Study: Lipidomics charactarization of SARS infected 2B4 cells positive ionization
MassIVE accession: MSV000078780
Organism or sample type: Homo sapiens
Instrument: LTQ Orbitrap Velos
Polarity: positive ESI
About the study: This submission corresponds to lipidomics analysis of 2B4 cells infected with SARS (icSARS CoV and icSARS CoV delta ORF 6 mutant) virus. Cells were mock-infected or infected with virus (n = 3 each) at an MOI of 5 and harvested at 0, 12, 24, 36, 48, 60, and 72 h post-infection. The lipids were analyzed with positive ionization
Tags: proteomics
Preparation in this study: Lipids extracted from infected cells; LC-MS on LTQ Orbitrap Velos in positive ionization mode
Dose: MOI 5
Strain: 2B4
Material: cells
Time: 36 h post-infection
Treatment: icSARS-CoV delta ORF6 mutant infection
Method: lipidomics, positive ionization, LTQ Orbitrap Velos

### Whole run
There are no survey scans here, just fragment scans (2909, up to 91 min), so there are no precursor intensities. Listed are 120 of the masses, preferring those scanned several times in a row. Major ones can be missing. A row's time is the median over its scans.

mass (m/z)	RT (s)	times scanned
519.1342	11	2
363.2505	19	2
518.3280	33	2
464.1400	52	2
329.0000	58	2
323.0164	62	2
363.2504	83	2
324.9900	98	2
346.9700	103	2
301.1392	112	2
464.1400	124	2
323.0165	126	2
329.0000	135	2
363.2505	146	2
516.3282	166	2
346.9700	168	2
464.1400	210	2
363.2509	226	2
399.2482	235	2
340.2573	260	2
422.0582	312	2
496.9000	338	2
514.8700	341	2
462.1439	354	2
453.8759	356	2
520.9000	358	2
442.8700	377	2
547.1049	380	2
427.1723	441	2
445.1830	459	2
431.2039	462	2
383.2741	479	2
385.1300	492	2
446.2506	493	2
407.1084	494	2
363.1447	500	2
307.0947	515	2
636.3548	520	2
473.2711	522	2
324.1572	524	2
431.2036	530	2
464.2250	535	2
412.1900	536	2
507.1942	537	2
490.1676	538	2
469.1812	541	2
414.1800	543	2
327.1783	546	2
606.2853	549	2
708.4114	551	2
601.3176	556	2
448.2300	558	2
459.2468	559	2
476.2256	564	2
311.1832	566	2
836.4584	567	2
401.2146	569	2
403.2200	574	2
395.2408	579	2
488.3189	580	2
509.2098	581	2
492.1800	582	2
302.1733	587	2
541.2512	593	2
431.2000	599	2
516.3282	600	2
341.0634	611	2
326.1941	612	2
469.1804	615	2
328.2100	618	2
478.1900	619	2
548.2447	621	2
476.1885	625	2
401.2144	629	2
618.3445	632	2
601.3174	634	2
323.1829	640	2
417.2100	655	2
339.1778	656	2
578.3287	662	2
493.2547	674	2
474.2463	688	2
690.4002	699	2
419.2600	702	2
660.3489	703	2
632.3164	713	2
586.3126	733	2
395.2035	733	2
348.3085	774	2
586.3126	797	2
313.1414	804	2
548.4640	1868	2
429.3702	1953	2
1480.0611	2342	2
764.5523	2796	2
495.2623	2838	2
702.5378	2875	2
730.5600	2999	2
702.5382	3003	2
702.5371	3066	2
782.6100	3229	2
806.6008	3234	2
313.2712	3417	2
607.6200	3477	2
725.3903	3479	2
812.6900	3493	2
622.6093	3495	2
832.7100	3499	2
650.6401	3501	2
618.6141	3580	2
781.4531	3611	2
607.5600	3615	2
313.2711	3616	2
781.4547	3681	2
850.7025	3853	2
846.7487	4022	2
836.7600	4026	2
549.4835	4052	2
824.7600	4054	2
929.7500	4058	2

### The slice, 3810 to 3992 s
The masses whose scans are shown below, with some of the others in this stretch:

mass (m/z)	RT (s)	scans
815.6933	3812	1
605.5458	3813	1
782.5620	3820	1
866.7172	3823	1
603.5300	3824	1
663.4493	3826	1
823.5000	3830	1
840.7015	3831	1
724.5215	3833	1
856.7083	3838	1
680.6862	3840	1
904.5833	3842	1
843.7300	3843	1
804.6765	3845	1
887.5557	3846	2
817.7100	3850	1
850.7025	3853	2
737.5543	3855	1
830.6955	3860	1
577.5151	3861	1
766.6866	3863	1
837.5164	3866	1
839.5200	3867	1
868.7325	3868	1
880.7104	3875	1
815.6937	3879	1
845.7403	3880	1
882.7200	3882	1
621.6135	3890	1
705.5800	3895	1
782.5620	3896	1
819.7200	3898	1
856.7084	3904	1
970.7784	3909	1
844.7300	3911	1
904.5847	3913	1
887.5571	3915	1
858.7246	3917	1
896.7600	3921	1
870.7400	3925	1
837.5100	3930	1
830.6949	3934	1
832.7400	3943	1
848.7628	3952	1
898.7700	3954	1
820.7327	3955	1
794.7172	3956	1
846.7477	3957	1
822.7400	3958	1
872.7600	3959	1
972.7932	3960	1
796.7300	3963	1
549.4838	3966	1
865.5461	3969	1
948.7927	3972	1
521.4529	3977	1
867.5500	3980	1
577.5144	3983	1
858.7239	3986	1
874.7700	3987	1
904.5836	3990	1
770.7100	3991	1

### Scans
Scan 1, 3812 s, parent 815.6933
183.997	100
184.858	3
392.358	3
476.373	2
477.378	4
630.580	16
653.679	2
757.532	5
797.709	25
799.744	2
Tentative composition C47H96N2O6P+. This scan alone may not settle the call. Some main peaks are unassigned, so the spectrum may be mixed.

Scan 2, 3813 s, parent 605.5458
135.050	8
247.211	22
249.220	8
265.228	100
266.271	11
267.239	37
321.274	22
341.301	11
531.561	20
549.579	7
Tentative composition C39H73O4+. This scan alone may not settle the call.

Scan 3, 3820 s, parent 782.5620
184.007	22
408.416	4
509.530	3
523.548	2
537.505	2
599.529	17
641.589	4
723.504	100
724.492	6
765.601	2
Tentative composition C42H82NNaO8P+. This scan alone may not settle the call. Some main peaks are unassigned, so the spectrum may be mixed.

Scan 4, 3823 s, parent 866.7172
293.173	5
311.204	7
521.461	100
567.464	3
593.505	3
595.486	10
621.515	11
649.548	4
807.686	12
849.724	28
Tentative composition C55H96NO6+. (p = 0.69).
Fragment ions:
293.173 C17H25O4+
595.486 C36H67O6+
621.515 C42H69O3+
807.686 C53H91O5+ (C2H5NO lost)

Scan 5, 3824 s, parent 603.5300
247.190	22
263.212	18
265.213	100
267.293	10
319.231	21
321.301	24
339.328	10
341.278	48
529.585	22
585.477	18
Tentative composition C39H71O4+. This scan alone may not settle the call.

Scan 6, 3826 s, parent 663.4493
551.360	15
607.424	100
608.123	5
Tentatively Tris(2,4-di-tert-butylphenyl)phosphate, CC(C)(C)c1ccc(OP(=O)(Oc2ccc(C(C)(C)C)cc2C(C)(C)C)Oc2ccc(C(C)(C)C)cc2C(C)(C)C)c(C(C)(C)C)c1 or a related isomer (C42H63O4P, [M+H]+). (p = 0.59). Class: Organic phosphoric acids and derivatives. This scan alone may not settle the call.
Ranked candidates for C42H63O4P [M+H]+:
Tris(2,4-di-tert-butylphenyl)phosphate, CC(C)(C)c1ccc(OP(=O)(Oc2ccc(C(C)(C)C)cc2C(C)(C)C)Oc2ccc(C(C)(C)C)cc2C(C)(C)C)c(C(C)(C)C)c1 (0.31)
CC(C)(C)c1cc(OP(=O)(Oc2ccc(C(C)(C)C)cc2C(C)(C)C)Oc2ccc(C(C)(C)C)cc2C(C)(C)C)cc(C(C)(C)C)c1 (0.03)
none of these (0.66)
Fragment ions:
551.360 C35H52O3P+
607.424 C39H60O3P+ (C3H4O lost)

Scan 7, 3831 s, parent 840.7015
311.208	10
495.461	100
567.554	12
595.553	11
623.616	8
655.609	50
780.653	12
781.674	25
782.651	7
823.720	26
Tentative composition C53H94NO6+. This scan alone may not settle the call. (p = 0.67).
Fragment ions:
780.653 C50H86NO5+ (C3H8O lost)
781.674 C51H89O5+ (C2H5NO lost)

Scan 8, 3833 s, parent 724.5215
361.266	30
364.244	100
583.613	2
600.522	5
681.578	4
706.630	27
Tentative composition C41H75NO7P+. (p = 0.78). Class: Glycerophospholipids.
Fragment ions:
364.244 C21H34NO4+

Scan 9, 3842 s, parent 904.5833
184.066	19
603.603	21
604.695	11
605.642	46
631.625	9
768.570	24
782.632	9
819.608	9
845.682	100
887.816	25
Tentative composition C47H87NO13P+. This scan alone may not settle the call.

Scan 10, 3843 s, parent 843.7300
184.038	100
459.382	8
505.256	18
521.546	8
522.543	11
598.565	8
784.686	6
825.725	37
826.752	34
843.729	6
Tentative composition C49H100N2O6P+. This scan alone may not settle the call.

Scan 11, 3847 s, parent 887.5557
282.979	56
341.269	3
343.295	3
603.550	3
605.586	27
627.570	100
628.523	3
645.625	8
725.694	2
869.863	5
Probably PI 38:4, C47H83O13P, as [M+H]+. This scan alone may not settle the call. (p = 0.70).
Fragment ions:
605.586 C40H77O3+
627.570 C42H75O3+

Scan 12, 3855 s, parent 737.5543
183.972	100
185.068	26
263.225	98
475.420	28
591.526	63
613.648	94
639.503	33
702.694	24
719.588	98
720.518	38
Tentative composition C42H78N2O6P+. This scan alone may not settle the call.

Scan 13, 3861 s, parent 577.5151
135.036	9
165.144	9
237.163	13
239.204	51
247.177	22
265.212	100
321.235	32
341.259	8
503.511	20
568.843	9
Tentative composition C37H69O4+. This scan alone may not settle the call. (p = 0.85).
Fragment ions:
237.163 C18H21+
265.212 C17H29O2+
503.511 C35H67O+ (C2H2O3 lost)

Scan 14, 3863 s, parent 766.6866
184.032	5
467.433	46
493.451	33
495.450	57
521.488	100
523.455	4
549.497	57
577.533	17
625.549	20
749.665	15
Tentative composition C47H92NO6+. This scan alone may not settle the call. (p = 0.78).
Fragment ions:
521.488 C34H65O3+
749.665 C47H89O6+ (NH3 lost)

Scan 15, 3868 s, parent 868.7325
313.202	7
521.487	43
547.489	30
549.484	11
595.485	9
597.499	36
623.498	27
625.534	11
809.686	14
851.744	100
Tentative composition C55H98NO6+. (p = 0.78). Class: Glycerolipids.
Fragment ions:
521.487 C34H65O3+
549.484 C35H65O4+
595.485 C36H67O6+
597.499 C36H69O6+
623.498 C41H67O4+
625.534 C38H73O6+

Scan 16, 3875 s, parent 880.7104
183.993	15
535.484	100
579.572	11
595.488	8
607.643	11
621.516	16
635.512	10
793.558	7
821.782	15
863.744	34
Probably PC O-44:4, C52H98NO7P, as [M+H]+. This scan alone may not settle the call. (p = 0.77).
Fragment ions:
535.484 C31H68O4P+
579.572 C38H75O3+
621.516 C35H74O6P+
635.512 C39H72O4P+

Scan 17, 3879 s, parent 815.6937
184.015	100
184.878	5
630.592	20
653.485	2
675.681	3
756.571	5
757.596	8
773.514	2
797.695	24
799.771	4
Tentatively the lipid SM 42:1;O2 (C47H95N2O6P, [M+H]+). This scan alone may not settle the call. (p = 0.67).
Fragment ions:
184.015 C7H7NO3P+
630.592 C38H81NO3P+

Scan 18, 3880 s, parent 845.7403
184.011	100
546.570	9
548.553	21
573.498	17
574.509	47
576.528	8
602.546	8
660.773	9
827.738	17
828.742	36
Tentative composition C53H98NO6+. What was isolated is the M+1 isotope of that ion.

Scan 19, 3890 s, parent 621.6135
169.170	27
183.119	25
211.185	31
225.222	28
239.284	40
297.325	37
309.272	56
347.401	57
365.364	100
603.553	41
Tentative composition C41H81O3+. This scan alone may not settle the call. Some main peaks are unassigned, so the spectrum may be mixed.

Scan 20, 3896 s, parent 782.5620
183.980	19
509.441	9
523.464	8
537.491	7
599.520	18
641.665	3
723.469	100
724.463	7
Tentative composition C44H81NO8P+. This scan alone may not settle the call. Some main peaks are unassigned, so the spectrum may be mixed.

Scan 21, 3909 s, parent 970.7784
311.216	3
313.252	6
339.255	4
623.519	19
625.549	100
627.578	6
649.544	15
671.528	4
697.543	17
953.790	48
Tentative composition C63H104NO6+.
Fragment ions:
313.252 C22H33O+
625.549 C42H73O3+
627.578 C46H75+
649.544 C44H73O3+

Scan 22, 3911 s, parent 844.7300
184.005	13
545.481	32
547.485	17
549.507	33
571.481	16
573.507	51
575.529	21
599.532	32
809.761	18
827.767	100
Tentative composition C53H98NO6+. This scan alone may not settle the call. (p = 0.84).
Fragment ions:
547.485 C32H67O6+
573.507 C34H69O6+
599.532 C40H71O3+

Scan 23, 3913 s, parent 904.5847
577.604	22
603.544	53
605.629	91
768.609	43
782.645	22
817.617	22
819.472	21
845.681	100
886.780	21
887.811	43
Tentative composition C47H87NO13P+. This scan alone may not settle the call.

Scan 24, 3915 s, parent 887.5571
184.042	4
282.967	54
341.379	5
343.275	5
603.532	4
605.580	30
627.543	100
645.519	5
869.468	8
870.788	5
Tentatively the lipid PI 38:4 (C47H83O13P, [M+H]+). This scan alone may not settle the call. (p = 0.64).
Fragment ions:
341.379 C23H49O+
603.532 C39H71O4+

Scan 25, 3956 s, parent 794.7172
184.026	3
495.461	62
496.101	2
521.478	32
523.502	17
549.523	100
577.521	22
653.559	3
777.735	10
Tentative composition C49H96NO6+. (p = 0.64).
Fragment ions:
523.502 C34H67O3+
549.523 C36H69O3+
577.521 C37H69O4+

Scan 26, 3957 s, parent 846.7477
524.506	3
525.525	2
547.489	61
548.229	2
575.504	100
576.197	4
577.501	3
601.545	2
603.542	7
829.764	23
Tentative composition C53H100NO6+.
Fragment ions:
547.489 C32H67O6+
575.504 C37H67O4+

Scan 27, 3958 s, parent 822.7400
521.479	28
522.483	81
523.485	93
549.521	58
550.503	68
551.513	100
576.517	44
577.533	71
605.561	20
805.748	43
Tentative composition C51H100NO6+. This scan alone may not settle the call. (p = 0.65).
Fragment ions:
522.483 C33H64NO3+
549.521 C36H69O3+
576.517 C33H70NO6+

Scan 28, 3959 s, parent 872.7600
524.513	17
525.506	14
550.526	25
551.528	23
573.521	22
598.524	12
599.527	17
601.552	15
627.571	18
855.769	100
Tentative composition C55H102NO6+. This scan alone may not settle the call. (p = 0.70).
Fragment ions:
524.513 C37H66N+
550.526 C39H68N+
573.521 C38H69O3+
599.527 C36H71O6+
601.552 C40H73O3+
627.571 C42H75O3+

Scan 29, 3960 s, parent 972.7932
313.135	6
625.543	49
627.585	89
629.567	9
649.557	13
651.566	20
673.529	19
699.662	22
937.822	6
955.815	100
Tentative composition C63H106NO6+. (p = 0.75). Class: Glycerolipids.
Fragment ions:
625.543 C38H73O6+
649.557 C44H73O3+
651.566 C44H75O3+
673.529 C42H73O6+
699.662 C47H87O3+

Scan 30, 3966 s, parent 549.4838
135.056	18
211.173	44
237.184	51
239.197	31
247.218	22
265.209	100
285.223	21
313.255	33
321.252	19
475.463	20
Ion formula C35H65O4+; adduct and structure open. This scan alone may not settle the call.

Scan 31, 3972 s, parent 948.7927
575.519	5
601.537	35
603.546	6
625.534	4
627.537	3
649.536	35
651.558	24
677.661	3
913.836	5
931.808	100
Tentative composition C61H106NO6+. This scan alone may not settle the call. Some main peaks are unassigned, so the spectrum may be mixed.

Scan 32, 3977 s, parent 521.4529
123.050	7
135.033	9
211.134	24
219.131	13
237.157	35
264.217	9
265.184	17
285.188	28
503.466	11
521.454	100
Ion formula C33H61O4+; adduct and structure open. This scan alone may not settle the call.

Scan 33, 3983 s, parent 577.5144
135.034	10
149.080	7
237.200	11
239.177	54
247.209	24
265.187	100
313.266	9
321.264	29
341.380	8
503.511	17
Tentative composition C37H69O4+. This scan alone may not settle the call.

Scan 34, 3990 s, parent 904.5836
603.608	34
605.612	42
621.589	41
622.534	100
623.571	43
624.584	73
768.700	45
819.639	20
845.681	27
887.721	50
Tentative composition C47H87NO13P+. This scan alone may not settle the call. (p = 0.70).
Fragment ions:
603.608 C41H79O2+
621.589 C44H77O+

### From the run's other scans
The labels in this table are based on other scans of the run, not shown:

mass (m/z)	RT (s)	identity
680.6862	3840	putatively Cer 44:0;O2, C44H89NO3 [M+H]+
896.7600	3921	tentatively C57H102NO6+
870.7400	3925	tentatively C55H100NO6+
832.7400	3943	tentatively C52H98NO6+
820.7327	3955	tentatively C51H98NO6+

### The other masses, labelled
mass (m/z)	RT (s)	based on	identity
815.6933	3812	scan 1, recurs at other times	tentatively C47H96N2O6P+ (the spectrum may be mixed) (perhaps background, or a peak's tail)
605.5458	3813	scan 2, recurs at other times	tentatively C39H73O4+ (perhaps background, or a peak's tail)
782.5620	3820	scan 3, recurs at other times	tentatively C42H82NNaO8P+ (the spectrum may be mixed) (perhaps background, or a peak's tail)
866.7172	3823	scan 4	tentatively C55H96NO6+
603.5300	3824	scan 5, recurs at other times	tentatively C39H71O4+ (perhaps background, or a peak's tail)
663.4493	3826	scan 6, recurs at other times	tentatively Tris(2,4-di-tert-butylphenyl)phosphate or an isomer, C42H63O4P [M+H]+, usually a lab contaminant (perhaps background, or a peak's tail)
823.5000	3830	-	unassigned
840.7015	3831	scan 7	tentatively C53H94NO6+
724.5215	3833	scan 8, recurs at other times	tentatively C41H75NO7P+ (perhaps background, or a peak's tail)
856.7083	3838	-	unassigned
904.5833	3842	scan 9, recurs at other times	tentatively C47H87NO13P+ (perhaps background, or a peak's tail)
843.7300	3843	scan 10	tentatively C49H100N2O6P+
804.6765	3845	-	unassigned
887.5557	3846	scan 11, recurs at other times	likely PI 38:4, C47H83O13P [M+H]+ (perhaps background, or a peak's tail)
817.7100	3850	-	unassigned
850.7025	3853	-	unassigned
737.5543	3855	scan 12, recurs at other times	tentatively C42H78N2O6P+ (perhaps background, or a peak's tail)
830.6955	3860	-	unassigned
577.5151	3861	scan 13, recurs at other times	tentatively C37H69O4+ (perhaps background, or a peak's tail)
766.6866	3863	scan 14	tentatively C47H92NO6+
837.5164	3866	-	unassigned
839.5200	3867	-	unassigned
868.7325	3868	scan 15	tentatively C55H98NO6+
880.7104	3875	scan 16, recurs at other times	likely PC O-44:4, C52H98NO7P [M+H]+ (perhaps background, or a peak's tail)
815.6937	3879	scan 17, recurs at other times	tentatively SM 42:1;O2, C47H95N2O6P [M+H]+ (perhaps background, or a peak's tail)
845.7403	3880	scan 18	perhaps an isotope peak of C53H98NO6+
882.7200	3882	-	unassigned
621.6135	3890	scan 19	tentatively C41H81O3+ (the spectrum may be mixed)
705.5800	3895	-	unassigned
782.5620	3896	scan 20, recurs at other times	tentatively C44H81NO8P+ (the spectrum may be mixed) (perhaps background, or a peak's tail)
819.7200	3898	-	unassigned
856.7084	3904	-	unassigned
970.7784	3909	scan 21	tentatively C63H104NO6+
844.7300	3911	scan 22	tentatively C53H98NO6+
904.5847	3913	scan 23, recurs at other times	tentatively C47H87NO13P+ (perhaps background, or a peak's tail)
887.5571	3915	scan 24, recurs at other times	tentatively PI 38:4, C47H83O13P [M+H]+ (perhaps background, or a peak's tail)
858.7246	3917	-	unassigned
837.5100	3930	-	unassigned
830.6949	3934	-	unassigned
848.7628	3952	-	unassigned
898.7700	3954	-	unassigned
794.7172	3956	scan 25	tentatively C49H96NO6+
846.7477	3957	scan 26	tentatively C53H100NO6+
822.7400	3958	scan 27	tentatively C51H100NO6+
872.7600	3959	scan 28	tentatively C55H102NO6+
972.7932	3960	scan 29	tentatively C63H106NO6+
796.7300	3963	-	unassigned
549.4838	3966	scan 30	probably C35H65O4+
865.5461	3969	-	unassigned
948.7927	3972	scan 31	tentatively C61H106NO6+ (the spectrum may be mixed)
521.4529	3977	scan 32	probably C33H61O4+
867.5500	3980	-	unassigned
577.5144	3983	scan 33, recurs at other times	tentatively C37H69O4+ (perhaps background, or a peak's tail)
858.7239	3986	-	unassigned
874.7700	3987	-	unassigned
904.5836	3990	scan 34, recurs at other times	tentatively C47H87NO13P+ (perhaps background, or a peak's tail)
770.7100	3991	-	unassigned